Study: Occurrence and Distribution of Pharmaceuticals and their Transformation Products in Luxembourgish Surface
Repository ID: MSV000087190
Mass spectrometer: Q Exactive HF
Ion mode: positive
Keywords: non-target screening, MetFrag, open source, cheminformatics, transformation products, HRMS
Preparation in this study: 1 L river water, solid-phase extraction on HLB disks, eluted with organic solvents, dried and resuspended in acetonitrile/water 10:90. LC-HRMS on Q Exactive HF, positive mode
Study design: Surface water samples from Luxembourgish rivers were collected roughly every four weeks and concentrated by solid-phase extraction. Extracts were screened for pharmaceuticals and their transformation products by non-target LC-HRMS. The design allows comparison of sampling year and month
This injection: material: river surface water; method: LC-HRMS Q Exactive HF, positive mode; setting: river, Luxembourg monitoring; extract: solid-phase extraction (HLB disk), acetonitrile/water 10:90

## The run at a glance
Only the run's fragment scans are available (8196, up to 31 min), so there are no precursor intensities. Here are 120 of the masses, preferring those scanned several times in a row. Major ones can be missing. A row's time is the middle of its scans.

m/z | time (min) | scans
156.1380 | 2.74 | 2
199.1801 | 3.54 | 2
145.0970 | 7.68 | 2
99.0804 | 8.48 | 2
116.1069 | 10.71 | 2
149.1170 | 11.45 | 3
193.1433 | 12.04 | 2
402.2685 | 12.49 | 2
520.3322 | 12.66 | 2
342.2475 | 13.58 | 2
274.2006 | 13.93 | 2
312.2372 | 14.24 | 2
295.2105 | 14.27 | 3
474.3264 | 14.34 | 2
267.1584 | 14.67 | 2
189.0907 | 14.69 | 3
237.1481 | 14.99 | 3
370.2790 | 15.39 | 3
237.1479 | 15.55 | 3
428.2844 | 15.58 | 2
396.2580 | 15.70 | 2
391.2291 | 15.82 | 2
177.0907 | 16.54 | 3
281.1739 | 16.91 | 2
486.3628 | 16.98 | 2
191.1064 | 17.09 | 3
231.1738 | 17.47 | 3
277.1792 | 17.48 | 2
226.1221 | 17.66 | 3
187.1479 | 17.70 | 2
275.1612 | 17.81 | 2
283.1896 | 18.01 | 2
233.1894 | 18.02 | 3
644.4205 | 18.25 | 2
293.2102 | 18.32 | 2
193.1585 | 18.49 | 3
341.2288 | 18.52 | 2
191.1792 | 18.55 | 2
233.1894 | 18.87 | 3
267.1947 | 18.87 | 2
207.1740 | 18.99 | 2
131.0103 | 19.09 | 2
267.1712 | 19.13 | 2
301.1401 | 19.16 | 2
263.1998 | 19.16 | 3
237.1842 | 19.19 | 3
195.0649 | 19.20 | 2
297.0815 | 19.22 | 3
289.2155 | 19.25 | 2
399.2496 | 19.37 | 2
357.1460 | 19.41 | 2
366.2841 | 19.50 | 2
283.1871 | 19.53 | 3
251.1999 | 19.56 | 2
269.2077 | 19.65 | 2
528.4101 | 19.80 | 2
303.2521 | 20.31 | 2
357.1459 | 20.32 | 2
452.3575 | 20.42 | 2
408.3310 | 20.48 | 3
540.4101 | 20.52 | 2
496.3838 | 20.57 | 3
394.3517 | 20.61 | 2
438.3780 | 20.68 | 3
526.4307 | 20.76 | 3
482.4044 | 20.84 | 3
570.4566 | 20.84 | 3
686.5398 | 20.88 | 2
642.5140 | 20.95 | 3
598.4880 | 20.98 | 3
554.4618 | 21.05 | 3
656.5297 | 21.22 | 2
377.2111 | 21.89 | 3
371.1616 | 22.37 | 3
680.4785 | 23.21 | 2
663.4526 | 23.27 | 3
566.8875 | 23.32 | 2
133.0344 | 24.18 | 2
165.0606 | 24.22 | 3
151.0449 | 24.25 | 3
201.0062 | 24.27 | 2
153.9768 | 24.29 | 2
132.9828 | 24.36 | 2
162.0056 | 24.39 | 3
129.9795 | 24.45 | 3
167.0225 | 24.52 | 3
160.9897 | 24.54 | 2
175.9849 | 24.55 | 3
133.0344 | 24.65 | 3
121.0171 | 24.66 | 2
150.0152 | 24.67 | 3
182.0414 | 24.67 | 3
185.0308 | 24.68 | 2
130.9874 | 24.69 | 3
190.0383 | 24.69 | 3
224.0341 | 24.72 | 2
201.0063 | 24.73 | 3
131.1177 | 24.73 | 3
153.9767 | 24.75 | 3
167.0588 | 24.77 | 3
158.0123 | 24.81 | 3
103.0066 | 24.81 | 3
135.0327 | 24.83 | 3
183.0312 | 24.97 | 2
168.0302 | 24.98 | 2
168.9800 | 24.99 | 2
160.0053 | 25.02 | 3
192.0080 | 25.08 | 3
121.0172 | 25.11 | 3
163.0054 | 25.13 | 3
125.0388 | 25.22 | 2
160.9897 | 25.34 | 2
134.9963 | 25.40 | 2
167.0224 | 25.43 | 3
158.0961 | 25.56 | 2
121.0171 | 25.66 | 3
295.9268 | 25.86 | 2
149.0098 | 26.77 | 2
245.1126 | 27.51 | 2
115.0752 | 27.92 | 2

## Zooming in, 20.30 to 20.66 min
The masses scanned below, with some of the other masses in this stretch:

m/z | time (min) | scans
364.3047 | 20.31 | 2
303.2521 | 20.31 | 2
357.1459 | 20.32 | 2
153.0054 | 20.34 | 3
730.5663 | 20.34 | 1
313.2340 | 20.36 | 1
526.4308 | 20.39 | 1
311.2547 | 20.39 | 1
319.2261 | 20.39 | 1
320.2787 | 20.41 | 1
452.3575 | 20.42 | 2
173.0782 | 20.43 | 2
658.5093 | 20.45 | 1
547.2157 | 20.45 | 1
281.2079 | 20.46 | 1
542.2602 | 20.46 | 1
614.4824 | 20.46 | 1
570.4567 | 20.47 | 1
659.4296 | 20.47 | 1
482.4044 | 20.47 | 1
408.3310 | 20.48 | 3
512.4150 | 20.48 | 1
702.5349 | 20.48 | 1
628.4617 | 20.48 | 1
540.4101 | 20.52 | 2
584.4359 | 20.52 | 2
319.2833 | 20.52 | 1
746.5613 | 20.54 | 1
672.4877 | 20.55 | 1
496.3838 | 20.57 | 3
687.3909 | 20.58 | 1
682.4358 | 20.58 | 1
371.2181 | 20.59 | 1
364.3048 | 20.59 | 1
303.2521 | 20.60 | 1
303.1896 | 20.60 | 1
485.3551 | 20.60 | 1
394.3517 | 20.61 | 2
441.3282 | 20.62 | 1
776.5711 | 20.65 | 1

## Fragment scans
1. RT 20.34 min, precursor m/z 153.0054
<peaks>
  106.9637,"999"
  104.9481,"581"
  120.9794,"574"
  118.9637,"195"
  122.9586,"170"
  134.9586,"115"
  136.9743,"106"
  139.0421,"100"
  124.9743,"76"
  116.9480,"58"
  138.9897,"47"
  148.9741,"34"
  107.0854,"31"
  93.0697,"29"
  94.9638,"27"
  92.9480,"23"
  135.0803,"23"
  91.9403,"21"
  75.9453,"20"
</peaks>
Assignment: Likely inorganic or metal-containing ion.

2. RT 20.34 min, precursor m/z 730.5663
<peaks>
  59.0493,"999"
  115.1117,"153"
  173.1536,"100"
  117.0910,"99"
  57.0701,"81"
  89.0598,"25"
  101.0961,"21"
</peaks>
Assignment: Ion C37H80NO12+, likely [M+NH4]+ of C37H76O12; structure open. Class: Organooxygen compounds.
Peak formulas, by exact mass: m/z 57.0701 C4H9+ | m/z 59.0493 C3H7O+ | m/z 115.1117 C7H15O+ | m/z 117.0910 C6H13O2+ | m/z 173.1536 C10H21O2+
Possible structures for C37H76O12 [M+NH4]+ (probability): CCCCOCC(C)OCC(C)OCC(C)OCC(C)OCC(C)OCC(C)OCC(C)OCC(C)OCC(C)OCC(C)OCC(C)O, p=35% | CCCCOC(C)COC(C)COC(C)COC(C)COC(C)COC(C)COC(C)COC(C)COC(C)COC(C)COC(C)CO, p=20% | CCCCOCCCOCCCOCCCOCCCOCCCOCCCOCCCOCCCOCCCOCCCOCCCO, p=3% | none of these, p=42%

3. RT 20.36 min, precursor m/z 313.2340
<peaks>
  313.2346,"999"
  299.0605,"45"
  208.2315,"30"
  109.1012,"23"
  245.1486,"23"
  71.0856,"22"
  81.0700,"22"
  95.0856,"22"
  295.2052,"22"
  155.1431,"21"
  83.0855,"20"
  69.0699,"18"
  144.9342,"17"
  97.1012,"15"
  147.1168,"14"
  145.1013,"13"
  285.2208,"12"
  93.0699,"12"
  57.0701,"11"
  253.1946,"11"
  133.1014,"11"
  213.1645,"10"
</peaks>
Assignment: By mass alone: 109.1012 C8H13+, 97.1012 C7H13+, 95.0856 C7H11+, 93.0699 C7H9+, 83.0855 C6H11+, 81.0700 C6H9+, 71.0856 C5H11+, 69.0699 C5H9+, 57.0701 C4H9+.

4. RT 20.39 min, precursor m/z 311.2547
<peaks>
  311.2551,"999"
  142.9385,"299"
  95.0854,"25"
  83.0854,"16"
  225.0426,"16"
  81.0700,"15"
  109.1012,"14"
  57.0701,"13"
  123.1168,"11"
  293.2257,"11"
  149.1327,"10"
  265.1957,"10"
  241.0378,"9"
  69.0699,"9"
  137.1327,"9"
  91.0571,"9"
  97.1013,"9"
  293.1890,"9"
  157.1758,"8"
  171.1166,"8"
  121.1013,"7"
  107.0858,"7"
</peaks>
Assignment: By mass alone: 95.0854 C7H11+, 83.0854 C6H11+, 81.0700 C6H9+.

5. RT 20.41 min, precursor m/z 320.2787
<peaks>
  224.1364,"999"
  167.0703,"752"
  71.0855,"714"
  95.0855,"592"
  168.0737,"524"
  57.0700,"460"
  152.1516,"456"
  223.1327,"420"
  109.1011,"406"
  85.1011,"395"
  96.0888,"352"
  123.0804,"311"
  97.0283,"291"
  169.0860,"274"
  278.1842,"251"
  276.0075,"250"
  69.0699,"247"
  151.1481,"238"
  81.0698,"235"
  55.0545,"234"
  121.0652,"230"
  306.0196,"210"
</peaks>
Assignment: Best ion formula, uncertain: C17H38NO4+. Another ion of the same compound would help confirm this.

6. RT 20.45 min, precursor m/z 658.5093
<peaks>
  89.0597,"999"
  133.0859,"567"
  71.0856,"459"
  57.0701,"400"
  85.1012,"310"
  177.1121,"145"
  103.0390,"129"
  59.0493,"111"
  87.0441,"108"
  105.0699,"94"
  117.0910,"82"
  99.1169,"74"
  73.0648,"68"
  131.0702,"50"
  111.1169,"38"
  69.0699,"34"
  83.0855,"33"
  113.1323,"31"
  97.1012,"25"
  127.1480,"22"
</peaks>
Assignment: Tentatively C13-Alcohol-10-ethoxylate, CCCCCCCCCCCCCOCCOCCOCCOCCOCCOCCOCCOCCOCCOCCO or a related isomer (C33H68O11, [M+NH4]+). Class: Organooxygen compounds.
Peak formulas, by exact mass: m/z 57.0701 C4H9+ | m/z 59.0493 C3H7O+ | m/z 71.0856 C5H11+ | m/z 73.0648 C4H9O+ | m/z 85.1012 C6H13+ | m/z 87.0441 C4H7O2+ | m/z 89.0597 C4H9O2+ | m/z 99.1169 C7H15+ | m/z 103.0390 C4H7O3+ | m/z 105.0699 C8H9+ | m/z 117.0910 C6H13O2+ | m/z 131.0702 C6H11O3+ | m/z 133.0859 C6H13O3+ | m/z 177.1121 C8H17O4+
Possible structures for C33H68O11 [M+NH4]+ (probability): C13-Alcohol-10-ethoxylate, CCCCCCCCCCCCCOCCOCCOCCOCCOCCOCCOCCOCCOCCOCCO, p=38% | CC(C)CCCCCCCCCCOCCOCCOCCOCCOCCOCCOCCOCCOCCOCCO, p=4% | none of these, p=58%

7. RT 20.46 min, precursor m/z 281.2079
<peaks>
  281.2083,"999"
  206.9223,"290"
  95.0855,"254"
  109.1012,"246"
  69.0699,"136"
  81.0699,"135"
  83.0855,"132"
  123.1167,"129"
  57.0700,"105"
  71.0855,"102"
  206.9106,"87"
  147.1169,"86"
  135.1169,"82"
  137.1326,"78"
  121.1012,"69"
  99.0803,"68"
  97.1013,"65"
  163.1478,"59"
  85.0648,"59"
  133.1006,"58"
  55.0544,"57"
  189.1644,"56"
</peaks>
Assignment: By mass alone: 97.1013 C7H13+, 83.0855 C6H11+, 81.0699 C6H9+, 71.0855 C5H11+, 69.0699 C5H9+, 57.0700 C4H9+, 55.0544 C4H7+.

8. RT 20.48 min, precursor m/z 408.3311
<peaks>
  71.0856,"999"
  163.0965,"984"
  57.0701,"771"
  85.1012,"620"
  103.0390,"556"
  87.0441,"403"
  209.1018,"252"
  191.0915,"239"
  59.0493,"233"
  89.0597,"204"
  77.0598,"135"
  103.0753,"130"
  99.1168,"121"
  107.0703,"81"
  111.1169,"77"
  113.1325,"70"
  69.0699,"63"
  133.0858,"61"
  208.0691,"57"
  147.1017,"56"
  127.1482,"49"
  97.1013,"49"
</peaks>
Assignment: Ion C21H46NO6+, likely [M+NH4]+ of C21H42O6; structure open. Class: Carboxylic acids and derivatives.
Peak formulas, by exact mass: m/z 57.0701 C4H9+ | m/z 59.0493 C3H7O+ | m/z 69.0699 C5H9+ | m/z 71.0856 C5H11+ | m/z 77.0598 C3H9O2+ | m/z 85.1012 C6H13+ | m/z 87.0441 C4H7O2+ | m/z 97.1013 C7H13+ | m/z 99.1168 C7H15+ | m/z 103.0390 C4H7O3+ | m/z 103.0753 C5H11O2+ | m/z 107.0703 C4H11O3+ | m/z 111.1169 C8H15+ | m/z 113.1325 C8H17+ | m/z 127.1482 C9H19+ | m/z 147.1017 C7H15O3+ | m/z 163.0965 C7H15O4+ | m/z 191.0915 C8H15O5+ | m/z 209.1018 C8H17O6+

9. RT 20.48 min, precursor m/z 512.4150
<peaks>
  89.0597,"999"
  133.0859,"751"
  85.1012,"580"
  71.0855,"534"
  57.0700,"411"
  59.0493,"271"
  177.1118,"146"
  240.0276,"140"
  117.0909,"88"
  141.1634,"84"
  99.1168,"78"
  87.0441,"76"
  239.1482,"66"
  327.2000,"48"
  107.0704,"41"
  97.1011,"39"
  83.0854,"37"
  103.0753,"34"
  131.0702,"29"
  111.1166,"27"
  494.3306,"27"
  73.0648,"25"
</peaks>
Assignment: Tentatively Dodecylheptaglycol, CCCCCCCCCCCCOCCOCCOCCOCCOCCOCCOCCO or a related isomer (C26H54O8, [M+NH4]+). Class: Organooxygen compounds.
Peak formulas, by exact mass: m/z 57.0700 C4H9+ | m/z 59.0493 C3H7O+ | m/z 71.0855 C5H11+ | m/z 85.1012 C6H13+ | m/z 87.0441 C4H7O2+ | m/z 89.0597 C4H9O2+ | m/z 99.1168 C7H15+ | m/z 107.0704 C4H11O3+ | m/z 117.0909 C6H13O2+ | m/z 133.0859 C6H13O3+ | m/z 141.1634 C10H21+ | m/z 177.1118 C8H17O4+ | m/z 239.1482 C10H23O6+ | m/z 327.2000 C14H31O8+

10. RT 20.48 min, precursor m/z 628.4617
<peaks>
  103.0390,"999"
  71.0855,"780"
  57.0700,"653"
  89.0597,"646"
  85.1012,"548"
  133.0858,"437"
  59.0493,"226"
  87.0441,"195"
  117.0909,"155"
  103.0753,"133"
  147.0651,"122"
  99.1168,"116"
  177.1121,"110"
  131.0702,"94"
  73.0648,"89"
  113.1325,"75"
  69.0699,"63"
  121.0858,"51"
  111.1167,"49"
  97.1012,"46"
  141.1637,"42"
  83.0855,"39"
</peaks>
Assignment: Tentatively CCCCCCCCCCCCCOCCOCCOCCOCCOCCOCCOCCOCCOCC(=O)O or a related isomer (C31H62O11, [M+NH4]+). Class: Carboxylic acids and derivatives.
Peak formulas, by exact mass: m/z 57.0700 C4H9+ | m/z 59.0493 C3H7O+ | m/z 69.0699 C5H9+ | m/z 71.0855 C5H11+ | m/z 73.0648 C4H9O+ | m/z 85.1012 C6H13+ | m/z 87.0441 C4H7O2+ | m/z 89.0597 C4H9O2+ | m/z 97.1012 C7H13+ | m/z 99.1168 C7H15+ | m/z 103.0390 C4H7O3+ | m/z 103.0753 C5H11O2+ | m/z 111.1167 C8H15+ | m/z 113.1325 C8H17+ | m/z 117.0909 C6H13O2+ | m/z 121.0858 C5H13O3+ | m/z 131.0702 C6H11O3+ | m/z 133.0858 C6H13O3+ | m/z 141.1637 C10H21+ | m/z 147.0651 C6H11O4+ | m/z 177.1121 C8H17O4+

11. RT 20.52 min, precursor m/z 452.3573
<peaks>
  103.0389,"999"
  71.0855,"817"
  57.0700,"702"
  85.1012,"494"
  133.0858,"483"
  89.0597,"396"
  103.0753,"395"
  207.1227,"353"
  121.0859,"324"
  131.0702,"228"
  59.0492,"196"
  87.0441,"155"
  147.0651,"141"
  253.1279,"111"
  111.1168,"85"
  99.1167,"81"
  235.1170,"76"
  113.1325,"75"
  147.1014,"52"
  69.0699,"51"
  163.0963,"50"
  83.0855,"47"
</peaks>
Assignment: Ion C23H50NO7+, likely [M+NH4]+ of C23H46O7; structure open. Class: Carboxylic acids and derivatives.
Peak formulas, by exact mass: m/z 57.0700 C4H9+ | m/z 59.0492 C3H7O+ | m/z 69.0699 C5H9+ | m/z 71.0855 C5H11+ | m/z 83.0855 C6H11+ | m/z 85.1012 C6H13+ | m/z 87.0441 C4H7O2+ | m/z 89.0597 C4H9O2+ | m/z 99.1167 C7H15+ | m/z 103.0389 C4H7O3+ | m/z 103.0753 C5H11O2+ | m/z 111.1168 C8H15+ | m/z 113.1325 C8H17+ | m/z 121.0859 C5H13O3+ | m/z 131.0702 C6H11O3+ | m/z 133.0858 C6H13O3+ | m/z 147.0651 C6H11O4+ | m/z 147.1014 C7H15O3+ | m/z 163.0963 C7H15O4+ | m/z 207.1227 C9H19O5+ | m/z 235.1170 C10H19O6+ | m/z 253.1279 C10H21O7+

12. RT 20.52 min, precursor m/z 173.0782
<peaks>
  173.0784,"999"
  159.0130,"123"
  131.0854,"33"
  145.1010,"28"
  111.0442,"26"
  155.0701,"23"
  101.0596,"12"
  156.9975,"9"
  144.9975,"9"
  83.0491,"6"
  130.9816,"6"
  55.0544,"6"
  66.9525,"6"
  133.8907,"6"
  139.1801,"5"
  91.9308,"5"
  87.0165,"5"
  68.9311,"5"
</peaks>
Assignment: Best ion formula, uncertain: C6H14NaO4+. Another ion of the same compound would help confirm this.

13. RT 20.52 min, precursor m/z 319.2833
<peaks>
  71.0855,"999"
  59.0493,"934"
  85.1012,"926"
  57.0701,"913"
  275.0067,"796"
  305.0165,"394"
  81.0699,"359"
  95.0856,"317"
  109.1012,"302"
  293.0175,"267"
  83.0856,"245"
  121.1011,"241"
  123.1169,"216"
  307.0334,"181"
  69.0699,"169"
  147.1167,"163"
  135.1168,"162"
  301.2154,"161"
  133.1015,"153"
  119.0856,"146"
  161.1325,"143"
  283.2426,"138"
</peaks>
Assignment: Best ion formula, uncertain: C18H39O4+.
Peak formulas, by exact mass: m/z 57.0701 C4H9+ | m/z 59.0493 C3H7O+ | m/z 69.0699 C5H9+ | m/z 71.0855 C5H11+ | m/z 81.0699 C6H9+ | m/z 83.0856 C6H11+ | m/z 85.1012 C6H13+ | m/z 95.0856 C7H11+ | m/z 109.1012 C8H13+ | m/z 119.0856 C9H11+ | m/z 121.1011 C9H13+ | m/z 123.1169 C9H15+ | m/z 133.1015 C10H13+ | m/z 135.1168 C10H15+ | m/z 147.1167 C11H15+ | m/z 161.1325 C12H17+

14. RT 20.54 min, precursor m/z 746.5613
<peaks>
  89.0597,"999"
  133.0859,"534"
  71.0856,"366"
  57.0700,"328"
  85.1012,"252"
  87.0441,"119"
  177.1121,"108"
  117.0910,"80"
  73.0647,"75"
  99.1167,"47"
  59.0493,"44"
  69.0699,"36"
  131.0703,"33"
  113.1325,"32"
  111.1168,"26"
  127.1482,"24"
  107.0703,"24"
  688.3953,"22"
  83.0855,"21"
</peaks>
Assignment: Ion C37H80NO13+, likely [M+NH4]+ of C37H76O13; structure open. Class: Organooxygen compounds.
Peak formulas, by exact mass: m/z 57.0700 C4H9+ | m/z 59.0493 C3H7O+ | m/z 71.0856 C5H11+ | m/z 73.0647 C4H9O+ | m/z 85.1012 C6H13+ | m/z 87.0441 C4H7O2+ | m/z 89.0597 C4H9O2+ | m/z 99.1167 C7H15+ | m/z 117.0910 C6H13O2+ | m/z 133.0859 C6H13O3+ | m/z 177.1121 C8H17O4+

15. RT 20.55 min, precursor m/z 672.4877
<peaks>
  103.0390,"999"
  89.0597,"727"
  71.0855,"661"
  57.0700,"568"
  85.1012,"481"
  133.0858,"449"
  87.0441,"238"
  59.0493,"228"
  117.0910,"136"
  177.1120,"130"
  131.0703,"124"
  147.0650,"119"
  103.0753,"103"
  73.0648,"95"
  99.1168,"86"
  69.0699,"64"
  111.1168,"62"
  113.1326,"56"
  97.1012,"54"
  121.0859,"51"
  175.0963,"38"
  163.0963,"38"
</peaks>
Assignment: Tentatively CCCCCCCCCCCCCOCCOCCOCCOCCOCCOCCOCCOCCOCCOCC(=O)O or a related isomer (C33H66O12, [M+NH4]+). Class: Carboxylic acids and derivatives.
Peak formulas, by exact mass: m/z 57.0700 C4H9+ | m/z 59.0493 C3H7O+ | m/z 69.0699 C5H9+ | m/z 71.0855 C5H11+ | m/z 73.0648 C4H9O+ | m/z 85.1012 C6H13+ | m/z 87.0441 C4H7O2+ | m/z 89.0597 C4H9O2+ | m/z 97.1012 C7H13+ | m/z 99.1168 C7H15+ | m/z 103.0390 C4H7O3+ | m/z 103.0753 C5H11O2+ | m/z 111.1168 C8H15+ | m/z 113.1326 C8H17+ | m/z 117.0910 C6H13O2+ | m/z 121.0859 C5H13O3+ | m/z 131.0703 C6H11O3+ | m/z 133.0858 C6H13O3+ | m/z 147.0650 C6H11O4+ | m/z 177.1120 C8H17O4+

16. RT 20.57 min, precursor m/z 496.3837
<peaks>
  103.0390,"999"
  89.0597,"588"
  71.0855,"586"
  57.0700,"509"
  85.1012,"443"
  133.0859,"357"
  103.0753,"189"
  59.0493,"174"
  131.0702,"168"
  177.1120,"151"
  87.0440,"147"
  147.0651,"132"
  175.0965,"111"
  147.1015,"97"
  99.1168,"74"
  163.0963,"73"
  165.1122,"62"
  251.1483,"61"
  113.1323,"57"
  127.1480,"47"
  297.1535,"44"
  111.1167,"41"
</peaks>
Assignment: Tentatively CCCCCCCCCCCCCOCCOCCOCCOCCOCCOCC(=O)O or a related isomer (C25H50O8, [M+NH4]+). Class: Carboxylic acids and derivatives.
Peak formulas, by exact mass: m/z 57.0700 C4H9+ | m/z 59.0493 C3H7O+ | m/z 71.0855 C5H11+ | m/z 85.1012 C6H13+ | m/z 87.0440 C4H7O2+ | m/z 89.0597 C4H9O2+ | m/z 99.1168 C7H15+ | m/z 103.0390 C4H7O3+ | m/z 103.0753 C5H11O2+ | m/z 111.1167 C8H15+ | m/z 113.1323 C8H17+ | m/z 127.1480 C9H19+ | m/z 131.0702 C6H11O3+ | m/z 133.0859 C6H13O3+ | m/z 147.0651 C6H11O4+ | m/z 147.1015 C7H15O3+ | m/z 163.0963 C7H15O4+ | m/z 165.1122 C7H17O4+ | m/z 175.0965 C8H15O4+ | m/z 177.1120 C8H17O4+ | m/z 251.1483 C11H23O6+ | m/z 297.1535 C12H25O8+

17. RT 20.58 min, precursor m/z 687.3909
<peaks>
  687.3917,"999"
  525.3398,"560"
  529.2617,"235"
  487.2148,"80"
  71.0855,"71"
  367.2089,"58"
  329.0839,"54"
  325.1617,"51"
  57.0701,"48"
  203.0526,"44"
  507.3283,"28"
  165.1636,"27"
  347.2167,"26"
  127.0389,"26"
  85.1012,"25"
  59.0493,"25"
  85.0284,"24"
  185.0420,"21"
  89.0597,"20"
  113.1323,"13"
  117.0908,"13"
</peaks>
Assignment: Ion C33H60NaO13+, likely [M+Na]+ of C33H60O13; structure open.
Peak formulas, by exact mass: m/z 57.0701 C4H9+ | m/z 59.0493 C3H7O+ | m/z 71.0855 C5H11+ | m/z 85.0284 C4H5O2+ | m/z 85.1012 C6H13+ | m/z 127.0389 C6H7O3+ | m/z 165.1636 C12H21+ | m/z 203.0526 C6H12NaO6+ | m/z 325.1617 C15H26NaO6+ | m/z 329.0839 C12H18NaO9+ | m/z 367.2089 C18H32NaO6+ | m/z 487.2148 C21H36NaO11+ | m/z 507.3283 C27H48NaO7+ | m/z 525.3398 C27H50NaO8+ | m/z 529.2617 C24H42NaO11+ | m/z 687.3917 precursor

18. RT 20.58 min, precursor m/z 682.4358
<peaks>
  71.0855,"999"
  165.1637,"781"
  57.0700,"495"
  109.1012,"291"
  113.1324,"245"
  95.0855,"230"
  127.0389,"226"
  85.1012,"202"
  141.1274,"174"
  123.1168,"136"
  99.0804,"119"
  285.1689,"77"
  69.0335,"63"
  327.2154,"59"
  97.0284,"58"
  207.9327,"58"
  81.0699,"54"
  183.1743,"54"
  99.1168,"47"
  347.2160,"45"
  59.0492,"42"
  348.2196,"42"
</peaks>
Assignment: Appears at about the same time as scan 17, and together they fit one molecule, C33H60O13, as [M+Na]+ there and [M+NH4]+ here. That would make the ion C33H64NO13+.
Peak formulas, by exact mass: m/z 57.0700 C4H9+ | m/z 59.0492 C3H7O+ | m/z 69.0335 C4H5O+ | m/z 71.0855 C5H11+ | m/z 81.0699 C6H9+ | m/z 85.1012 C6H13+ | m/z 95.0855 C7H11+ | m/z 97.0284 C5H5O2+ | m/z 99.0804 C6H11O+ | m/z 99.1168 C7H15+ | m/z 109.1012 C8H13+ | m/z 113.1324 C8H17+ | m/z 123.1168 C9H15+ | m/z 127.0389 C6H7O3+ | m/z 141.1274 C9H17O+ | m/z 165.1637 C12H21+ | m/z 183.1743 C12H23O+ | m/z 285.1689 C15H25O5+ | m/z 327.2154 C18H31O5+

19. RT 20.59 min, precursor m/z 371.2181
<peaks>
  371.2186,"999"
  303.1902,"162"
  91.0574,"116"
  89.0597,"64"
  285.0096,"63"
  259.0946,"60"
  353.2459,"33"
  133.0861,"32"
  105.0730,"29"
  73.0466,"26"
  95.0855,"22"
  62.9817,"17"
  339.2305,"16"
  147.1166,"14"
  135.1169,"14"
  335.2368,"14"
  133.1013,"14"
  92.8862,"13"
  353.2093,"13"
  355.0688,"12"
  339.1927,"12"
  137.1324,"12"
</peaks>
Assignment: Best ion formula, uncertain: C21H32NaO4+. This scan alone may not settle the call.

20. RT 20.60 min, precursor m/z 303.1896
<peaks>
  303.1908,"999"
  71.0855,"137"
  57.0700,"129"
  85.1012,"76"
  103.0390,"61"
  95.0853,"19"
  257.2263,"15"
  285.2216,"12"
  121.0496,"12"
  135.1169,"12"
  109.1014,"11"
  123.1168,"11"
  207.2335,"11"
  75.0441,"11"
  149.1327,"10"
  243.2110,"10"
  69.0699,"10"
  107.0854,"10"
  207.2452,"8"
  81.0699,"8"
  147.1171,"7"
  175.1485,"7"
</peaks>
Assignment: Ranked ion formulas (unconfirmed): C14H27N2O5+ 0.10. By mass alone: 149.1327 C11H17+, 147.1171 C11H15+, 135.1169 C10H15+, 123.1168 C9H15+, 109.1014 C8H13+, 107.0854 C8H11+, 103.0390 C4H7O3+, 95.0853 C7H11+, 85.1012 C6H13+, 81.0699 C6H9+, 75.0441 C3H7O2+, 71.0855 C5H11+, 69.0699 C5H9+, 57.0700 C4H9+.

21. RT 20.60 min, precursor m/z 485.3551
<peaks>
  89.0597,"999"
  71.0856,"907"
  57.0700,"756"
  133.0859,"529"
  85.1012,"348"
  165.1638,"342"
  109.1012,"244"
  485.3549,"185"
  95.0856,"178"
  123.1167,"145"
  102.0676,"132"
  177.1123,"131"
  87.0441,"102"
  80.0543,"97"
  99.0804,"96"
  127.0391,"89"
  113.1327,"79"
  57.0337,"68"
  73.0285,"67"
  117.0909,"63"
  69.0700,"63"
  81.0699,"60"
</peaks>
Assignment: By mass alone: 165.1638 C12H21+, 127.0391 C6H7O3+, 123.1167 C9H15+, 113.1327 C8H17+, 109.1012 C8H13+, 95.0856 C7H11+, 89.0597 C4H9O2+, 87.0441 C4H7O2+, 85.1012 C6H13+, 81.0699 C6H9+, 73.0285 C3H5O2+, 71.0856 C5H11+, 69.0700 C5H9+, 57.0700 C4H9+, 57.0337 C3H5O+. Often a marker: 89.0597 (polyethylene glycol unit); isomers are possible.

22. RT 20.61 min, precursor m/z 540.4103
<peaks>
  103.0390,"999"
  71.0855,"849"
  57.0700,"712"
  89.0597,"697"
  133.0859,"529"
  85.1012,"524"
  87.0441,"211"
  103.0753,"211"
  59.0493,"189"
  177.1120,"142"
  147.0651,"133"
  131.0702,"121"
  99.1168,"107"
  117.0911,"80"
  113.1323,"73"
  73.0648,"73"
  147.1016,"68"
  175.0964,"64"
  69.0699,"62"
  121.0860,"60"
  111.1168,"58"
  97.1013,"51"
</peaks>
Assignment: Tentatively CCCCCCCCCCCCCOCCOCCOCCOCCOCCOCCOCC(=O)O or a related isomer (C27H54O9, [M+NH4]+). Class: Carboxylic acids and derivatives.
Peak formulas, by exact mass: m/z 57.0700 C4H9+ | m/z 59.0493 C3H7O+ | m/z 69.0699 C5H9+ | m/z 71.0855 C5H11+ | m/z 73.0648 C4H9O+ | m/z 85.1012 C6H13+ | m/z 87.0441 C4H7O2+ | m/z 89.0597 C4H9O2+ | m/z 97.1013 C7H13+ | m/z 99.1168 C7H15+ | m/z 103.0390 C4H7O3+ | m/z 103.0753 C5H11O2+ | m/z 111.1168 C8H15+ | m/z 113.1323 C8H17+ | m/z 117.0911 C6H13O2+ | m/z 121.0860 C5H13O3+ | m/z 131.0702 C6H11O3+ | m/z 133.0859 C6H13O3+ | m/z 147.0651 C6H11O4+ | m/z 147.1016 C7H15O3+ | m/z 175.0964 C8H15O4+ | m/z 177.1120 C8H17O4+

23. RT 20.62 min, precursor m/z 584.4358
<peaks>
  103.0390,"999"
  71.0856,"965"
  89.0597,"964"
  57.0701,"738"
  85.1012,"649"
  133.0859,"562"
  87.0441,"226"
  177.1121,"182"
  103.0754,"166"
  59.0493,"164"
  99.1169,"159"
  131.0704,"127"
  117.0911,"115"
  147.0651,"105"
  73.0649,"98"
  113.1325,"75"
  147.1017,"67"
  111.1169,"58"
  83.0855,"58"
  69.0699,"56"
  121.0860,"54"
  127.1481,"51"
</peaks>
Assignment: Ion C29H62NO10+, likely [M+NH4]+ of C29H58O10; structure open. Class: Carboxylic acids and derivatives.
Peak formulas, by exact mass: m/z 57.0701 C4H9+ | m/z 59.0493 C3H7O+ | m/z 69.0699 C5H9+ | m/z 71.0856 C5H11+ | m/z 73.0649 C4H9O+ | m/z 83.0855 C6H11+ | m/z 85.1012 C6H13+ | m/z 87.0441 C4H7O2+ | m/z 89.0597 C4H9O2+ | m/z 99.1169 C7H15+ | m/z 103.0390 C4H7O3+ | m/z 103.0754 C5H11O2+ | m/z 111.1169 C8H15+ | m/z 113.1325 C8H17+ | m/z 117.0911 C6H13O2+ | m/z 121.0860 C5H13O3+ | m/z 127.1481 C9H19+ | m/z 131.0704 C6H11O3+ | m/z 133.0859 C6H13O3+ | m/z 147.0651 C6H11O4+ | m/z 147.1017 C7H15O3+ | m/z 177.1121 C8H17O4+
Possible structures for C29H58O10 [M+NH4]+ (probability): CCCCCCCCCCCCCOCCOCCOCCOCCOCCOCCOCCOCC(=O)O, p=50% | none of these, p=50%

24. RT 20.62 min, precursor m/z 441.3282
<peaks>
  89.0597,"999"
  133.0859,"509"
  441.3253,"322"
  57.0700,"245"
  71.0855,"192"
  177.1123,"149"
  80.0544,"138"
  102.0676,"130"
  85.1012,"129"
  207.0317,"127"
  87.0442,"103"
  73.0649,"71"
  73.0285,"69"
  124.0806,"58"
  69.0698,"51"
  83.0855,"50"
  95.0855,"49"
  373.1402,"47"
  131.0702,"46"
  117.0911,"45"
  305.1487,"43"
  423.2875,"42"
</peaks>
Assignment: By mass alone: 89.0597 C4H9O2+, 87.0442 C4H7O2+, 85.1012 C6H13+, 83.0855 C6H11+, 73.0649 C4H9O+, 73.0285 C3H5O2+, 71.0855 C5H11+, 69.0698 C5H9+, 57.0700 C4H9+. Often a marker: 89.0597 (polyethylene glycol unit); isomers are possible.

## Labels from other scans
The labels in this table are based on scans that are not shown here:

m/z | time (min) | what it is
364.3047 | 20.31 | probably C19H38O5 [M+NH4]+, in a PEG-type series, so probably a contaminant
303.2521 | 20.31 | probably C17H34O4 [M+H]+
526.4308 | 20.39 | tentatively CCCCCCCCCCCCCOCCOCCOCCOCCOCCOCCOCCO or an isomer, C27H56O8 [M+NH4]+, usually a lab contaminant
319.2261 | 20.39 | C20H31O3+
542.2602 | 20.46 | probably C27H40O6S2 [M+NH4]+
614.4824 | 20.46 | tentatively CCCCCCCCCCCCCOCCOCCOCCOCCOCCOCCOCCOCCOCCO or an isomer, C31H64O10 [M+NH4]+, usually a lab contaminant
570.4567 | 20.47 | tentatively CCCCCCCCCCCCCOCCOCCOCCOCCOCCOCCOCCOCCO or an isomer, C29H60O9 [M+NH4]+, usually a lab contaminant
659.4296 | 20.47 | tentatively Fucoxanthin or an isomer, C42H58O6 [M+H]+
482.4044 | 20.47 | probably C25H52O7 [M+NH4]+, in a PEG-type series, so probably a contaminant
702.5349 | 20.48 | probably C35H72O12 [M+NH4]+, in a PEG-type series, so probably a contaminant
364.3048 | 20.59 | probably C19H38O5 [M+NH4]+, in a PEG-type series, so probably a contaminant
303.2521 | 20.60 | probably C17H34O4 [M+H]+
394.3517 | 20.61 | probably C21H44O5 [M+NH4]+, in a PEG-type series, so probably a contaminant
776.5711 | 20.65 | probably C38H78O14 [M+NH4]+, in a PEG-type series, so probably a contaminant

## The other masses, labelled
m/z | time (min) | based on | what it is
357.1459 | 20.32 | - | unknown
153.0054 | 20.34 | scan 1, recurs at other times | probably an inorganic or metal-containing ion (perhaps background, or a peak's tail)
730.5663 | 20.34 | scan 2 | probably C37H76O12 [M+NH4]+, in a PEG-type series, so probably a contaminant
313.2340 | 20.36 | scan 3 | unknown
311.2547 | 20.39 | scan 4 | unknown
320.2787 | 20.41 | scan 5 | tentatively C17H38NO4+, in a PEG-type series, so probably a contaminant
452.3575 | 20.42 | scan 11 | probably C23H46O7 [M+NH4]+, in a PEG-type series, so probably a contaminant
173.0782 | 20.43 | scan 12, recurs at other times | tentatively C6H14NaO4+ (perhaps background, or a peak's tail)
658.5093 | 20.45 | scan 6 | tentatively C13-Alcohol-10-ethoxylate or an isomer, C33H68O11 [M+NH4]+, usually a lab contaminant
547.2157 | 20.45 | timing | probably [M+Na]+ of the molecule that gives 542.2602 (C27H40O6S2)
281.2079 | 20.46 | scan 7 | unknown
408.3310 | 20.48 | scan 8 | probably C21H42O6 [M+NH4]+, in a PEG-type series, so probably a contaminant
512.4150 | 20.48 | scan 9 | tentatively Dodecylheptaglycol or an isomer, C26H54O8 [M+NH4]+, usually a lab contaminant
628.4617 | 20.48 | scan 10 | tentatively CCCCCCCCCCCCCOCCOCCOCCOCCOCCOCCOCCOCCOCC(=O)O or an isomer, C31H62O11 [M+NH4]+, usually a lab contaminant
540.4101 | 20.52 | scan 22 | tentatively CCCCCCCCCCCCCOCCOCCOCCOCCOCCOCCOCC(=O)O or an isomer, C27H54O9 [M+NH4]+, usually a lab contaminant
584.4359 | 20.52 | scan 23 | probably C29H58O10 [M+NH4]+, in a PEG-type series, so probably a contaminant
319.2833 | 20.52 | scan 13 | tentatively C18H39O4+
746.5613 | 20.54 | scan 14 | probably C37H76O13 [M+NH4]+, in a PEG-type series, so probably a contaminant
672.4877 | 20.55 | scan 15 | tentatively CCCCCCCCCCCCCOCCOCCOCCOCCOCCOCCOCCOCCOCCOCC(=O)O or an isomer, C33H66O12 [M+NH4]+, usually a lab contaminant
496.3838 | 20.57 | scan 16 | tentatively CCCCCCCCCCCCCOCCOCCOCCOCCOCCOCC(=O)O or an isomer, C25H50O8 [M+NH4]+, usually a lab contaminant
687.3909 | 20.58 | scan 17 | probably C33H60O13 [M+Na]+
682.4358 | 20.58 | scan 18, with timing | probably [M+NH4]+ of the molecule that gives 687.3909 (C33H60O13)
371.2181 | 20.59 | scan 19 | tentatively C21H32NaO4+
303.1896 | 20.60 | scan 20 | unknown
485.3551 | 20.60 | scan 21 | unknown
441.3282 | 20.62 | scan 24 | unknown

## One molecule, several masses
- At 20.46 min, 2 masses probably come from one molecule, C27H40O6S2: 542.2602 [M+NH4]+ and 547.2157 [M+Na]+.
- At 20.58 min, 2 masses probably come from one molecule, C33H60O13: 687.3909 [M+Na]+ and 682.4358 [M+NH4]+.